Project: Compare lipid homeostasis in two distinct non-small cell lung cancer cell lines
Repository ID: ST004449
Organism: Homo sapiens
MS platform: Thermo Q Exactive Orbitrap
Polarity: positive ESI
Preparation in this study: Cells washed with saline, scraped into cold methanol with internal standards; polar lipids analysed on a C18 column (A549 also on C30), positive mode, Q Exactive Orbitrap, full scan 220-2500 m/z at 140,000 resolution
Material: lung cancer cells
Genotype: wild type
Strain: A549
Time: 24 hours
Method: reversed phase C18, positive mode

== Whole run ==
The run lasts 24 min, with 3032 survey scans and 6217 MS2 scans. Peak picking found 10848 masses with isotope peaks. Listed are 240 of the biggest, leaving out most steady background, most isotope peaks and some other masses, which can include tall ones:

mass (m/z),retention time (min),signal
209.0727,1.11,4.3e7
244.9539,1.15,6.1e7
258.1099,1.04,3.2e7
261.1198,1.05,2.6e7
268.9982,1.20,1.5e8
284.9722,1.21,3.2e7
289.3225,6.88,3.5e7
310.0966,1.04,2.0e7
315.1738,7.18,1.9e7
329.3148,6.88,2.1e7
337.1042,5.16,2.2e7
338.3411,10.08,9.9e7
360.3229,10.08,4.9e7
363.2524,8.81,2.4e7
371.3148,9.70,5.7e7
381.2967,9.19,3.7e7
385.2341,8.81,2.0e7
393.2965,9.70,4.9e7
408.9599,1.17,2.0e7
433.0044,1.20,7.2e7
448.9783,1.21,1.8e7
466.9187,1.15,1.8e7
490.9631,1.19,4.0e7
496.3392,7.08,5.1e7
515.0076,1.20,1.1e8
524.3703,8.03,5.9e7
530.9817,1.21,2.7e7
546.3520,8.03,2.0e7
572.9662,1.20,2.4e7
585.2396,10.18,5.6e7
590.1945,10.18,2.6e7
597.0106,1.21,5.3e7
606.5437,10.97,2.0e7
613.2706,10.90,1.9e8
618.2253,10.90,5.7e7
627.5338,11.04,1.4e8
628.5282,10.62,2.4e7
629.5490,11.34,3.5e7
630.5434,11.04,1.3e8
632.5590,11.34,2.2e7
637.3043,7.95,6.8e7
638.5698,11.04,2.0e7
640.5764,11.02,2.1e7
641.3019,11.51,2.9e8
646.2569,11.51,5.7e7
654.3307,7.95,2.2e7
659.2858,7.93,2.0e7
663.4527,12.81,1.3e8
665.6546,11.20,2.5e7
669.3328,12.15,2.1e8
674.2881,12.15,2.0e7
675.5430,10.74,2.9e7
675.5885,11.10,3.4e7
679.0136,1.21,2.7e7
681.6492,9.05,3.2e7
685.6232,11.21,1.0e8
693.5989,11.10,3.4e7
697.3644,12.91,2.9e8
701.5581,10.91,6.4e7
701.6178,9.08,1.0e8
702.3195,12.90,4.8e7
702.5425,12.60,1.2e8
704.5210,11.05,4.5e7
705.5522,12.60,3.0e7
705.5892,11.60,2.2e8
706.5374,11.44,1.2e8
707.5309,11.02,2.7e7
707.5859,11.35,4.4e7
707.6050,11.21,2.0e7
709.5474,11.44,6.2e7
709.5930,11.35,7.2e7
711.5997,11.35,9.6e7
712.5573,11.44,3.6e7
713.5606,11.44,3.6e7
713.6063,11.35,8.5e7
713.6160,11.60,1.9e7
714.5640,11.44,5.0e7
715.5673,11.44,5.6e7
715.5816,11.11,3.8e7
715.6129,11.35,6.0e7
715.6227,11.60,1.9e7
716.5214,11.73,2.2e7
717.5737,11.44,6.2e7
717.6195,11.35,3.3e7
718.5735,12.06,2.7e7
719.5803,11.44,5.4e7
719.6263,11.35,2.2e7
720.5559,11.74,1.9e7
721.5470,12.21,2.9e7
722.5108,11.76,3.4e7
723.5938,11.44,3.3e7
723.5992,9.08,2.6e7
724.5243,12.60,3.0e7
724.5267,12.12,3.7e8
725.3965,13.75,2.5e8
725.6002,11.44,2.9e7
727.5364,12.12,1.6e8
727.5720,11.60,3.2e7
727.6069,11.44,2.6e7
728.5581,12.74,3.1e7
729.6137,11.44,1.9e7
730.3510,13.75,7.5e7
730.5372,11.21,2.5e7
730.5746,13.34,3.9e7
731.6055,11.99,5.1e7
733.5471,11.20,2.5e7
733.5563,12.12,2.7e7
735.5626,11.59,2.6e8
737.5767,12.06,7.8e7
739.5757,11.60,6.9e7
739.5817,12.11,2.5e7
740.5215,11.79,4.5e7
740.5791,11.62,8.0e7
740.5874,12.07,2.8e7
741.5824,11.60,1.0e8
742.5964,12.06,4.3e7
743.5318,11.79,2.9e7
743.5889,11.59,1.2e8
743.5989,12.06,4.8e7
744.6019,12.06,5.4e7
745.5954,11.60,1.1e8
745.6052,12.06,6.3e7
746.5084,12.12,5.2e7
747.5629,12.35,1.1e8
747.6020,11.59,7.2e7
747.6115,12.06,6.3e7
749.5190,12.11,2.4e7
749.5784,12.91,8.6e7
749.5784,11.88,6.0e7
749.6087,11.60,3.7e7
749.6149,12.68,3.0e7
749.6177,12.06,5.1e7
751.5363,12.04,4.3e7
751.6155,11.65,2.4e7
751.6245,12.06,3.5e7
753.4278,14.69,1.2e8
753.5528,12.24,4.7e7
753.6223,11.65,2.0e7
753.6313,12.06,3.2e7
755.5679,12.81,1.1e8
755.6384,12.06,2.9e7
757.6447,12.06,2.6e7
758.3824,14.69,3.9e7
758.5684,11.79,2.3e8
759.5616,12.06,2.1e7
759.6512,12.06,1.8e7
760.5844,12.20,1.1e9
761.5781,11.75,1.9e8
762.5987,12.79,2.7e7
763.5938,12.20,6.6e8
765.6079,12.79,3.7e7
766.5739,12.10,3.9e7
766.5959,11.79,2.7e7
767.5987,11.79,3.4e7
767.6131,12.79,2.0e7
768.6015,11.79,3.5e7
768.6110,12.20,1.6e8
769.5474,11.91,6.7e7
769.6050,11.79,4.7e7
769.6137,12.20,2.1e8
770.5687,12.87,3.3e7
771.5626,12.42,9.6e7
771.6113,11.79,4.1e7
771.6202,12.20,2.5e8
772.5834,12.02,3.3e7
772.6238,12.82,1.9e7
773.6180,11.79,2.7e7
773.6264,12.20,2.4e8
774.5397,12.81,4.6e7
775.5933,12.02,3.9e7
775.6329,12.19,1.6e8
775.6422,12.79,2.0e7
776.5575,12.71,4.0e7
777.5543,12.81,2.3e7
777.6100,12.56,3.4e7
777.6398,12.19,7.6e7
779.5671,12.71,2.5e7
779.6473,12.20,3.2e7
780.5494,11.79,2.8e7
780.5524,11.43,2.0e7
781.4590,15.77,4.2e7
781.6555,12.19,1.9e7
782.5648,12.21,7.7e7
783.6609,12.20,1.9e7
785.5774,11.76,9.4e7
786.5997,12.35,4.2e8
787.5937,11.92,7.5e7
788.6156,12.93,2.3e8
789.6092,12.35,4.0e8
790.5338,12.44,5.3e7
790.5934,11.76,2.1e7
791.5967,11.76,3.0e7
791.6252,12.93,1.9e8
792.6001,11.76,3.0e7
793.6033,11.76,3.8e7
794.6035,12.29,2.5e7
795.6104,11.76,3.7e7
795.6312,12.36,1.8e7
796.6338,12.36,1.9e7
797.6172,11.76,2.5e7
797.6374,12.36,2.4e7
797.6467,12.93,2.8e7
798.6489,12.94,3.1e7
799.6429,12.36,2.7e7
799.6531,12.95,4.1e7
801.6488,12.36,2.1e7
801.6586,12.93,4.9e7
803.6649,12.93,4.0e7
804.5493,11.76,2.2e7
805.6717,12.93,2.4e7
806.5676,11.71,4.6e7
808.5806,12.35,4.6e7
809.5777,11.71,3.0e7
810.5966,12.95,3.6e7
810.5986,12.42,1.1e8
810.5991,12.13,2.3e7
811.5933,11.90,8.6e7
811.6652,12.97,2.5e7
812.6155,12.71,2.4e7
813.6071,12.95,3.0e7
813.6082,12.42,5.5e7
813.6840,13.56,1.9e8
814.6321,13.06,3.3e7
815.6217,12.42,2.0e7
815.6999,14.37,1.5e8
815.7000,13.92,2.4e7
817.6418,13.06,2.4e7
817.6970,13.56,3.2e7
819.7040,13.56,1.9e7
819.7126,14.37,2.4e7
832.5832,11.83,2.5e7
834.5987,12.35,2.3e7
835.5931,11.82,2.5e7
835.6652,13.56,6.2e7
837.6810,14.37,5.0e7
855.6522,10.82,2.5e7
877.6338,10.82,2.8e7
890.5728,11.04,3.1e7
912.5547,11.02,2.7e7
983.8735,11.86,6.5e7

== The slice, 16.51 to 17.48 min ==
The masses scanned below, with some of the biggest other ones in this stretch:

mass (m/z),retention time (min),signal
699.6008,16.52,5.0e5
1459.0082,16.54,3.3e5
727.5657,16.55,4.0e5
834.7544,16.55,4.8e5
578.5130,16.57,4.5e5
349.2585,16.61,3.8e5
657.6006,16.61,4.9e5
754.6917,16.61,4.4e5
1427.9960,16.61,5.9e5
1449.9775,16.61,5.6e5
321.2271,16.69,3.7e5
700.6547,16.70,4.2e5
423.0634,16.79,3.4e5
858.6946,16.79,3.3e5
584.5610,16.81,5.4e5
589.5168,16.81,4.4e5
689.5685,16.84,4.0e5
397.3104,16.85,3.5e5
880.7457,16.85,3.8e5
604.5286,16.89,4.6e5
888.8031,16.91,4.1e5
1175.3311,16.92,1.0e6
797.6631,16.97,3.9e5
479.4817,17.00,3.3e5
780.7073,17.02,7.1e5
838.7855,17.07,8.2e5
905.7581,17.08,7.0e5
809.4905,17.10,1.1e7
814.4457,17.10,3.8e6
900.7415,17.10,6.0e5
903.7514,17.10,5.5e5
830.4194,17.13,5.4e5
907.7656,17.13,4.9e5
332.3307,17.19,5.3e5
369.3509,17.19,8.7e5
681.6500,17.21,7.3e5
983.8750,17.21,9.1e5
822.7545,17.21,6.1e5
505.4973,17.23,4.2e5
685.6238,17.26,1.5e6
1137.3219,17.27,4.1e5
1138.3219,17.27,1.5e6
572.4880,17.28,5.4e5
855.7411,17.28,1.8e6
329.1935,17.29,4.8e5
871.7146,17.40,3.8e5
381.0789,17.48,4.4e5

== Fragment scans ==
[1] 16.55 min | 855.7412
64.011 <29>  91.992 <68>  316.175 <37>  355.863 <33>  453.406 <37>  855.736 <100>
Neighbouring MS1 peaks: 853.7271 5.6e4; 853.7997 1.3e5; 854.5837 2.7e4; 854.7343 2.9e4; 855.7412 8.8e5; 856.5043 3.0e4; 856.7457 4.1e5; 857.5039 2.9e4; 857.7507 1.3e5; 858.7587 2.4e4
Composition C53H100NaO6+; not identified further. Another ion of the same compound would help confirm this. Some main peaks are unassigned, so the spectrum may be mixed.

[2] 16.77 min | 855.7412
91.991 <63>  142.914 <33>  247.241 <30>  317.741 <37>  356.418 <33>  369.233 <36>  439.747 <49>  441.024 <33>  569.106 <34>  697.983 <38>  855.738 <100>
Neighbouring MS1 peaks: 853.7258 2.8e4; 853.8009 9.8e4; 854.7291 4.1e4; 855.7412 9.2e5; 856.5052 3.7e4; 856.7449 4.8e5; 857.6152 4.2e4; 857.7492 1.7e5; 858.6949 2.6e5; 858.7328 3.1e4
Best ion formula, uncertain: C53H100NaO6+. Another ion of the same compound would help confirm this. Some main peaks are unassigned, so the spectrum may be mixed.

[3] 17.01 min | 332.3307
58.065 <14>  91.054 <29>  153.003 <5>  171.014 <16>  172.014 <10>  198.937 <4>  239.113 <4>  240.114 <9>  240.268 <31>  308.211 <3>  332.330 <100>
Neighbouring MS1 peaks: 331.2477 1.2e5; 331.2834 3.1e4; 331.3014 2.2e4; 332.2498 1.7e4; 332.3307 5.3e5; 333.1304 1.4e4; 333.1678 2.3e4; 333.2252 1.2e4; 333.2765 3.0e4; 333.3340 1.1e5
[M]+ of C23H42N: Benzyl-dimethyl-tetradecylammonium, CCCCCCCCCCCCCC[N+](C)(C)Cc1ccccc1, or an isomer much like it. Estimated probability 0.98. Likely class: Benzene and substituted derivatives.
Chance of each structure for C23H42N [M]+: 0.48 Benzyl-dimethyl-tetradecylammonium, CCCCCCCCCCCCCC[N+](C)(C)Cc1ccccc1; 0.52 none of these
Peaks: 58.065: C3H8N+; 91.054: C7H7+; 240.268: C16H34N+ (C7H8 lost); 332.330: C23H42N+ (precursor)

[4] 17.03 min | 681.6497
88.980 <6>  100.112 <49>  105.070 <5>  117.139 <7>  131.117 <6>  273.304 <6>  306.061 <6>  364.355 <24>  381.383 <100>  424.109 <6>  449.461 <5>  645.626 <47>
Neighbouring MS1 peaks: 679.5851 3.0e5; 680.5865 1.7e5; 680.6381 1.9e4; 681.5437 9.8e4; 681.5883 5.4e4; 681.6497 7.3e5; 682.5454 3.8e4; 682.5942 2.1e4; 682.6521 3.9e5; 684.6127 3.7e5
C42H85N2O4+; most likely C42H84N2O4 as [M+H]+. No structure assigned. Estimated probability 0.98. Likely class: Fatty Acyls.
Peaks: 100.112: C6H14N+; 105.070: C8H9+; 117.139: C6H17N2+; 131.117: C6H15N2O+; 364.355: C24H46NO+; 381.383: C24H49N2O+; 645.626: C42H81N2O2+ (2 H2O lost)

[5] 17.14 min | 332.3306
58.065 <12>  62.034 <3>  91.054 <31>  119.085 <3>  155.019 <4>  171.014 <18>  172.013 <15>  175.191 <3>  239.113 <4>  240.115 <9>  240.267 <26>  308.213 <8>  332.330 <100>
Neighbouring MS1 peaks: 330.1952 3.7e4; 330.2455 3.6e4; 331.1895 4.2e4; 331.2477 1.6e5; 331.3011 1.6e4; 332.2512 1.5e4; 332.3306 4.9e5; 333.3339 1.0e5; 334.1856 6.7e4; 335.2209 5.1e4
[M]+ of C23H42N: Benzyl-dimethyl-tetradecylammonium, CCCCCCCCCCCCCC[N+](C)(C)Cc1ccccc1, or an isomer much like it. Estimated probability 0.98. Likely class: Benzene and substituted derivatives.
Chance of each structure for C23H42N [M]+: 0.48 Benzyl-dimethyl-tetradecylammonium, CCCCCCCCCCCCCC[N+](C)(C)Cc1ccccc1; 0.52 none of these
Peaks: 58.065: C3H8N+; 91.054: C7H7+; 119.085: C9H11+; 240.267: C16H34N+ (C7H8 lost); 332.330: C23H42N+ (precursor)

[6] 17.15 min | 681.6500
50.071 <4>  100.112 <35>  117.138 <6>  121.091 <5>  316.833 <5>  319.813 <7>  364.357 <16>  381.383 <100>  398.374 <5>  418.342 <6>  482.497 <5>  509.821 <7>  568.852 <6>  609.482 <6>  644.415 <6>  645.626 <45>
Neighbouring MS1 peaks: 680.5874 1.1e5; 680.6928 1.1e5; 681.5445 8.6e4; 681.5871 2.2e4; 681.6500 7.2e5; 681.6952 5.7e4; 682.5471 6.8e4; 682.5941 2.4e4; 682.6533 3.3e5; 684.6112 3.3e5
C42H85N2O4+; most likely C42H84N2O4 as [M+H]+. No structure assigned. Estimated probability 0.97. Likely class: Fatty Acyls.
Peaks: 100.112: C6H14N+; 117.138: C6H17N2+; 364.357: C24H46NO+; 381.383: C24H49N2O+; 645.626: C42H81N2O2+ (2 H2O lost)

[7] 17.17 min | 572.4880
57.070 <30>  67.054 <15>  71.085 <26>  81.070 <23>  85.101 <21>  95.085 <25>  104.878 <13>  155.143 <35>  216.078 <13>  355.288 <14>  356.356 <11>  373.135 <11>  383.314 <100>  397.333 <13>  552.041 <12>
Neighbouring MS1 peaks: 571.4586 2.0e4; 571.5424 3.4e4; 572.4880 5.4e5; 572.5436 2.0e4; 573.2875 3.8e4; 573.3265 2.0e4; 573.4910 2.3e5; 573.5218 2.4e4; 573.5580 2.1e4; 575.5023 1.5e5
[M+NH4]+ of TG 30:0, C33H62O6 (rule-based lipid annotation). Sum composition; the individual chains are not resolved.
Peaks: 57.070: C4H9+; 67.054: C5H7+; 71.085: C5H11+; 81.070: C6H9+; 85.101: C6H13+; 95.085: C7H11+; 155.143: C10H19O+; 383.314: C23H43O4+ (C10H23NO2 lost)

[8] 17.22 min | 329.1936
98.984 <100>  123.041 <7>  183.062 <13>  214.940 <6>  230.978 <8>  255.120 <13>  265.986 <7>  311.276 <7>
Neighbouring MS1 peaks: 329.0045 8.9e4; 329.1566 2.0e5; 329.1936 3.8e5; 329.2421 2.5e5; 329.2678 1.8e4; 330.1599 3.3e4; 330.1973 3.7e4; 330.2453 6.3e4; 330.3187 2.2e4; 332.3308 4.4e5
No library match. Formula candidates: C15H30NaO6+ 0.15. The spectrum may be mixed.

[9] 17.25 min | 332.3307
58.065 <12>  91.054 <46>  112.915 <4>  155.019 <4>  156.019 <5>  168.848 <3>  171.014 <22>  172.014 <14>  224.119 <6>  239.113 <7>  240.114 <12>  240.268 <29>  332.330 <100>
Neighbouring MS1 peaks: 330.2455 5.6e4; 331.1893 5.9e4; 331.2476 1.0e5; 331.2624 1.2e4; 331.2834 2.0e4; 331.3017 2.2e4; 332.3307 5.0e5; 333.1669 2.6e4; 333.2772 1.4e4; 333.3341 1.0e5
[M]+ of C23H42N: Benzyl-dimethyl-tetradecylammonium, CCCCCCCCCCCCCC[N+](C)(C)Cc1ccccc1, or an isomer much like it. Estimated probability 0.98. Likely class: Benzene and substituted derivatives.
Chance of each structure for C23H42N [M]+: 0.48 Benzyl-dimethyl-tetradecylammonium, CCCCCCCCCCCCCC[N+](C)(C)Cc1ccccc1; 0.52 none of these
Peaks: 58.065: C3H8N+; 91.054: C7H7+; 240.268: C16H34N+ (C7H8 lost); 332.330: C23H42N+ (precursor)

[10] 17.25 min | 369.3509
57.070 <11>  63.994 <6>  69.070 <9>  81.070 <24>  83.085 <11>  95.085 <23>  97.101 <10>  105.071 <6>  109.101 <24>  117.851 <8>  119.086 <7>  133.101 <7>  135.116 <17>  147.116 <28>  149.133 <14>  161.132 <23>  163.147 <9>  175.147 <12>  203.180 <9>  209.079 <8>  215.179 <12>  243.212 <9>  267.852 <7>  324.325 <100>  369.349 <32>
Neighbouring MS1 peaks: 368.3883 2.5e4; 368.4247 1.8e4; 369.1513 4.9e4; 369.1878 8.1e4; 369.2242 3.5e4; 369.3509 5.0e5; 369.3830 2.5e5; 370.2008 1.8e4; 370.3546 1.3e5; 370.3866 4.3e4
Composition C27H45+; not identified further. Estimated probability 0.92. Likely class: Steroids and steroid derivatives.
Peaks: 57.070: C4H9+; 69.070: C5H9+; 81.070: C6H9+; 83.085: C6H11+; 95.085: C7H11+; 97.101: C7H13+; 109.101: C8H13+; 119.086: C9H11+; 133.101: C10H13+; 135.116: C10H15+; 147.116: C11H15+; 149.133: C11H17+; 161.132: C12H17+; 175.147: C13H19+ (C14H26 lost); 215.179: C16H23+ (C11H22 lost); 369.349: C27H45+ (precursor)

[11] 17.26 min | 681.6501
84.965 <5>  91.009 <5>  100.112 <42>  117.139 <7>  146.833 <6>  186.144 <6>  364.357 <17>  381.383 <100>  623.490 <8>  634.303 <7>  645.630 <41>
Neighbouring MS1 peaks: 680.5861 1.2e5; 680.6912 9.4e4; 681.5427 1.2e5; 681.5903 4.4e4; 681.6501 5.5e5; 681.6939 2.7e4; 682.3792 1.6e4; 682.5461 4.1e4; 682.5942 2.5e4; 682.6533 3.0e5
C42H85N2O4+; most likely C42H84N2O4 as [M+H]+. No structure assigned. Estimated probability 0.98. Likely class: Fatty Acyls.
Peaks: 100.112: C6H14N+; 117.139: C6H17N2+; 364.357: C24H46NO+; 381.383: C24H49N2O+; 645.630: C42H81N2O2+ (2 H2O lost)

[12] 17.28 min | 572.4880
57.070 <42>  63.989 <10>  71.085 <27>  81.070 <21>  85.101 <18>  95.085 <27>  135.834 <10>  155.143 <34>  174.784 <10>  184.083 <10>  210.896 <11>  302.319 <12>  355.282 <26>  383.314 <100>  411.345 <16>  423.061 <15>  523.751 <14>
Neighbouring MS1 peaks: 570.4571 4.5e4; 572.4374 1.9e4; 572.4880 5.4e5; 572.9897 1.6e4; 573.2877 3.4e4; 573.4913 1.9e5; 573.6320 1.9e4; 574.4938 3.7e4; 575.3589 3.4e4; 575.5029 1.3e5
[M+NH4]+ of TG 30:0, C33H62O6 (rule-based lipid annotation).
Peaks: 57.070: C4H9+; 71.085: C5H11+; 81.070: C6H9+; 85.101: C6H13+; 95.085: C7H11+; 155.143: C10H19O+; 355.282: C21H39O4+; 383.314: C23H43O4+ (C10H23NO2 lost); 411.345: C25H47O4+ (C8H19NO2 lost)

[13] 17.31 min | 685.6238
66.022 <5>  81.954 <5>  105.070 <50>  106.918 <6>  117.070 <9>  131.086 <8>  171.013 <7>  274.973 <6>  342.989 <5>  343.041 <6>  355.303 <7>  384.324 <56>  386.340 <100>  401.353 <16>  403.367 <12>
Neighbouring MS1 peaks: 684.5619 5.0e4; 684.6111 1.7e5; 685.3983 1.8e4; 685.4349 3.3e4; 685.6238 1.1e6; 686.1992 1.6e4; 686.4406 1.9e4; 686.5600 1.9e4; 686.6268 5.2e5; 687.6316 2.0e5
Best ion formula, uncertain: C44H81N2O3+. Estimated probability 0.67.
Chance of each structure for C44H80N2O3 [M+H]+: 0.15 CCCCCCCCCCCCCCCCCC(=O)NCc1cccc(CNC(=O)CCCCCCCCCCC(O)CCCCCC)c1; 0.04 CCCCCCCCCCCCCCCCCC(=O)NCc1ccc(CNC(=O)CCCCCCCCCCC(O)CCCCCC)cc1 (in silico); 0.81 none of these
Peaks: 105.070: C8H9+; 117.070: C9H9+; 131.086: C10H11+; 384.324: C26H42NO+; 386.340: C26H44NO+; 401.353: C26H45N2O+; 403.367: C26H47N2O+

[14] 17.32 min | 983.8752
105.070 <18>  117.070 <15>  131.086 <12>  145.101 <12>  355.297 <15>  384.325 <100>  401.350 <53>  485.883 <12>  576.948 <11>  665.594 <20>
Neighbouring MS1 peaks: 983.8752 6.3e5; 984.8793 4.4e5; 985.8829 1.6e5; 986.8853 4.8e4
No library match. Formula: undetermined. By mass alone: 145.101 C11H13+, 117.070 C9H9+, 105.070 C8H9+.

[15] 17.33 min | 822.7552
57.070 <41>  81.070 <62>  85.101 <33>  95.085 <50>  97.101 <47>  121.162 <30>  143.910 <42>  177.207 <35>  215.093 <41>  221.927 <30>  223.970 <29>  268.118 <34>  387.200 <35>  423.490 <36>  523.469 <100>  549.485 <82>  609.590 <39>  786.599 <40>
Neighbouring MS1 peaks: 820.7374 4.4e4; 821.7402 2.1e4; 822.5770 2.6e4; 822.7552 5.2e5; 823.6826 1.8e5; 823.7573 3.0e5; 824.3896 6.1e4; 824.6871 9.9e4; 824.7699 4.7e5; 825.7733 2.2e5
Best ion formula, uncertain: C51H100NO6+.
Peaks: 57.070: C4H9+; 81.070: C6H9+; 85.101: C6H13+; 95.085: C7H11+; 97.101: C7H13+; 423.490: C30H63+; 523.469: C33H63O4+; 549.485: C35H65O4+

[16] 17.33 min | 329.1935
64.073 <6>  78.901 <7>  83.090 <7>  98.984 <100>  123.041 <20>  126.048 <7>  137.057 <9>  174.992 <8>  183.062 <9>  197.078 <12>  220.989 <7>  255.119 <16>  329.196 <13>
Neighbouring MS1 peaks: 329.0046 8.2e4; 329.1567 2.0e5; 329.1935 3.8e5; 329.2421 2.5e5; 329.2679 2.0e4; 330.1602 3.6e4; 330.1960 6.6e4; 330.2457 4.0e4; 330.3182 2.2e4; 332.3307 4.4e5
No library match. Formula candidates: C15H30NaO6+ 0.23. The spectrum may be mixed.

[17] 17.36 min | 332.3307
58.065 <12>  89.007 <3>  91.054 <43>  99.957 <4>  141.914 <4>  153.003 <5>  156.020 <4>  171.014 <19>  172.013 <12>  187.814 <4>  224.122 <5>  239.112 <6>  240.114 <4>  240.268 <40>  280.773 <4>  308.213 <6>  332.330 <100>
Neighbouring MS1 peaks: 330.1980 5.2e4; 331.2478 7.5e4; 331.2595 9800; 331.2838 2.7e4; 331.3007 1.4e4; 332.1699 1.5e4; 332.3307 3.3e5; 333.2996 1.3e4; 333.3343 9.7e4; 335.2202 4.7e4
[M]+ of C23H42N: Benzyl-dimethyl-tetradecylammonium, CCCCCCCCCCCCCC[N+](C)(C)Cc1ccccc1, or an isomer much like it. Estimated probability 0.97. Likely class: Benzene and substituted derivatives.
Chance of each structure for C23H42N [M]+: 0.48 Benzyl-dimethyl-tetradecylammonium, CCCCCCCCCCCCCC[N+](C)(C)Cc1ccccc1; 0.52 none of these
Peaks: 58.065: C3H8N+; 91.054: C7H7+; 240.268: C16H34N+ (C7H8 lost); 332.330: C23H42N+ (precursor)

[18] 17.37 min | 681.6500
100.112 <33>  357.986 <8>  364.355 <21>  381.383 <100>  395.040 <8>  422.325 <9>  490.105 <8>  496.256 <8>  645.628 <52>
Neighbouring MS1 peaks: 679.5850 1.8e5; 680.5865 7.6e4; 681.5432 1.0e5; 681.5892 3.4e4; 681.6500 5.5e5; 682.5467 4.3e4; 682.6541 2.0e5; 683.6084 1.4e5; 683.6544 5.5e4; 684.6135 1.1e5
C42H85N2O4+; most likely C42H84N2O4 as [M+H]+. No structure assigned. Estimated probability 0.97. Likely class: Fatty Acyls.
Peaks: 100.112: C6H14N+; 364.355: C24H46NO+; 381.383: C24H49N2O+; 645.628: C42H81N2O2+ (2 H2O lost)

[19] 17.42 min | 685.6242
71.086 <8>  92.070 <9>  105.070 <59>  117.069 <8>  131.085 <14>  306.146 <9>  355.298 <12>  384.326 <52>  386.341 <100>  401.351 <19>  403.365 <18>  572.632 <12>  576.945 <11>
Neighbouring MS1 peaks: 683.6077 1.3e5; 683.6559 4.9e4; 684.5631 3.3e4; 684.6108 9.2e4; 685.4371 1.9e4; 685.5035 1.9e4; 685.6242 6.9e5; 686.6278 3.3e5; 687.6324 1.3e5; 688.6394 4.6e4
Best ion formula, uncertain: C44H81N2O3+. Estimated probability 0.67.
Chance of each structure for C44H80N2O3 [M+H]+: 0.15 CCCCCCCCCCCCCCCCCC(=O)NCc1cccc(CNC(=O)CCCCCCCCCCC(O)CCCCCC)c1; 0.04 CCCCCCCCCCCCCCCCCC(=O)NCc1ccc(CNC(=O)CCCCCCCCCCC(O)CCCCCC)cc1 (in silico); 0.81 none of these
Peaks: 71.086: C5H11+; 92.070: C3H10NO2+; 105.070: C8H9+; 117.069: C9H9+; 131.085: C10H11+; 355.298: C25H39O+; 384.326: C26H42NO+; 386.341: C26H44NO+; 401.351: C26H45N2O+

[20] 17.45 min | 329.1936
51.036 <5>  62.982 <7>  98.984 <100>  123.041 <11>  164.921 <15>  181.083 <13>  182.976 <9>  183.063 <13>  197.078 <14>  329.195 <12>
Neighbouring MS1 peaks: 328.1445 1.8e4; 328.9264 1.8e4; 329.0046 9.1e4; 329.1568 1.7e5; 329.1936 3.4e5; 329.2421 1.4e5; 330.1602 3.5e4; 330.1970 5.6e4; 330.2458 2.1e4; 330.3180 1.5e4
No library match. Formula candidates: C15H30NaO6+ 0.17. The spectrum may be mixed.

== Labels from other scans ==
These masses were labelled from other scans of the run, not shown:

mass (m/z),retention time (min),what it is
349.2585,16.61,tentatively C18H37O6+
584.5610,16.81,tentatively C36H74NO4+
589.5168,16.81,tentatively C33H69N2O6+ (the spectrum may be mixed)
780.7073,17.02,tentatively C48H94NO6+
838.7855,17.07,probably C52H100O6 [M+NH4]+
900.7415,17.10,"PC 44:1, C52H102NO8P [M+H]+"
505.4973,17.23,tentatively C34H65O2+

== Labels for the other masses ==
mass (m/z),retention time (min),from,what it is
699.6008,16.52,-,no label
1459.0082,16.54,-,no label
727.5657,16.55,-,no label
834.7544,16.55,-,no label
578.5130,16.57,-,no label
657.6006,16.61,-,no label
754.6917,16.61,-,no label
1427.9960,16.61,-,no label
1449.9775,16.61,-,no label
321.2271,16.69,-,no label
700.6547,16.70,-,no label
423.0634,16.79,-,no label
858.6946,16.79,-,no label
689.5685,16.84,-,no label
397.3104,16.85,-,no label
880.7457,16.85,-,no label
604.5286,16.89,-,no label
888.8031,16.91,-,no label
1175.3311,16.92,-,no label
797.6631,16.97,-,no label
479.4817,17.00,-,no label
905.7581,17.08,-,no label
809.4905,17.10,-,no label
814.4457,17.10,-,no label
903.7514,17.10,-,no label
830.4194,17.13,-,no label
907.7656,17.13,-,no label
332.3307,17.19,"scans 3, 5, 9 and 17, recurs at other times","Benzyl-dimethyl-tetradecylammonium or an isomer, C23H42N [M]+, usually a lab contaminant (perhaps background, or a peak's tail)"
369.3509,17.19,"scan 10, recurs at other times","C27H45+ (perhaps background, or a peak's tail)"
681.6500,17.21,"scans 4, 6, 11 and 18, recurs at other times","probably C42H84N2O4 [M+H]+ (perhaps background, or a peak's tail)"
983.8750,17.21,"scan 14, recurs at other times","no label (perhaps background, or a peak's tail)"
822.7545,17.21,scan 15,tentatively C51H100NO6+
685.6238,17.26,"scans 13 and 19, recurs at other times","tentatively C44H81N2O3+ (perhaps background, or a peak's tail)"
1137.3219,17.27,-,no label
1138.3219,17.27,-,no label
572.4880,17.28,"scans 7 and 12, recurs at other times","TG 30:0, C33H62O6 [M+NH4]+ (perhaps background, or a peak's tail)"
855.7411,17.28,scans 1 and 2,probably C53H100NaO6+ (the spectrum may be mixed)
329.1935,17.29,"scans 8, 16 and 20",no label
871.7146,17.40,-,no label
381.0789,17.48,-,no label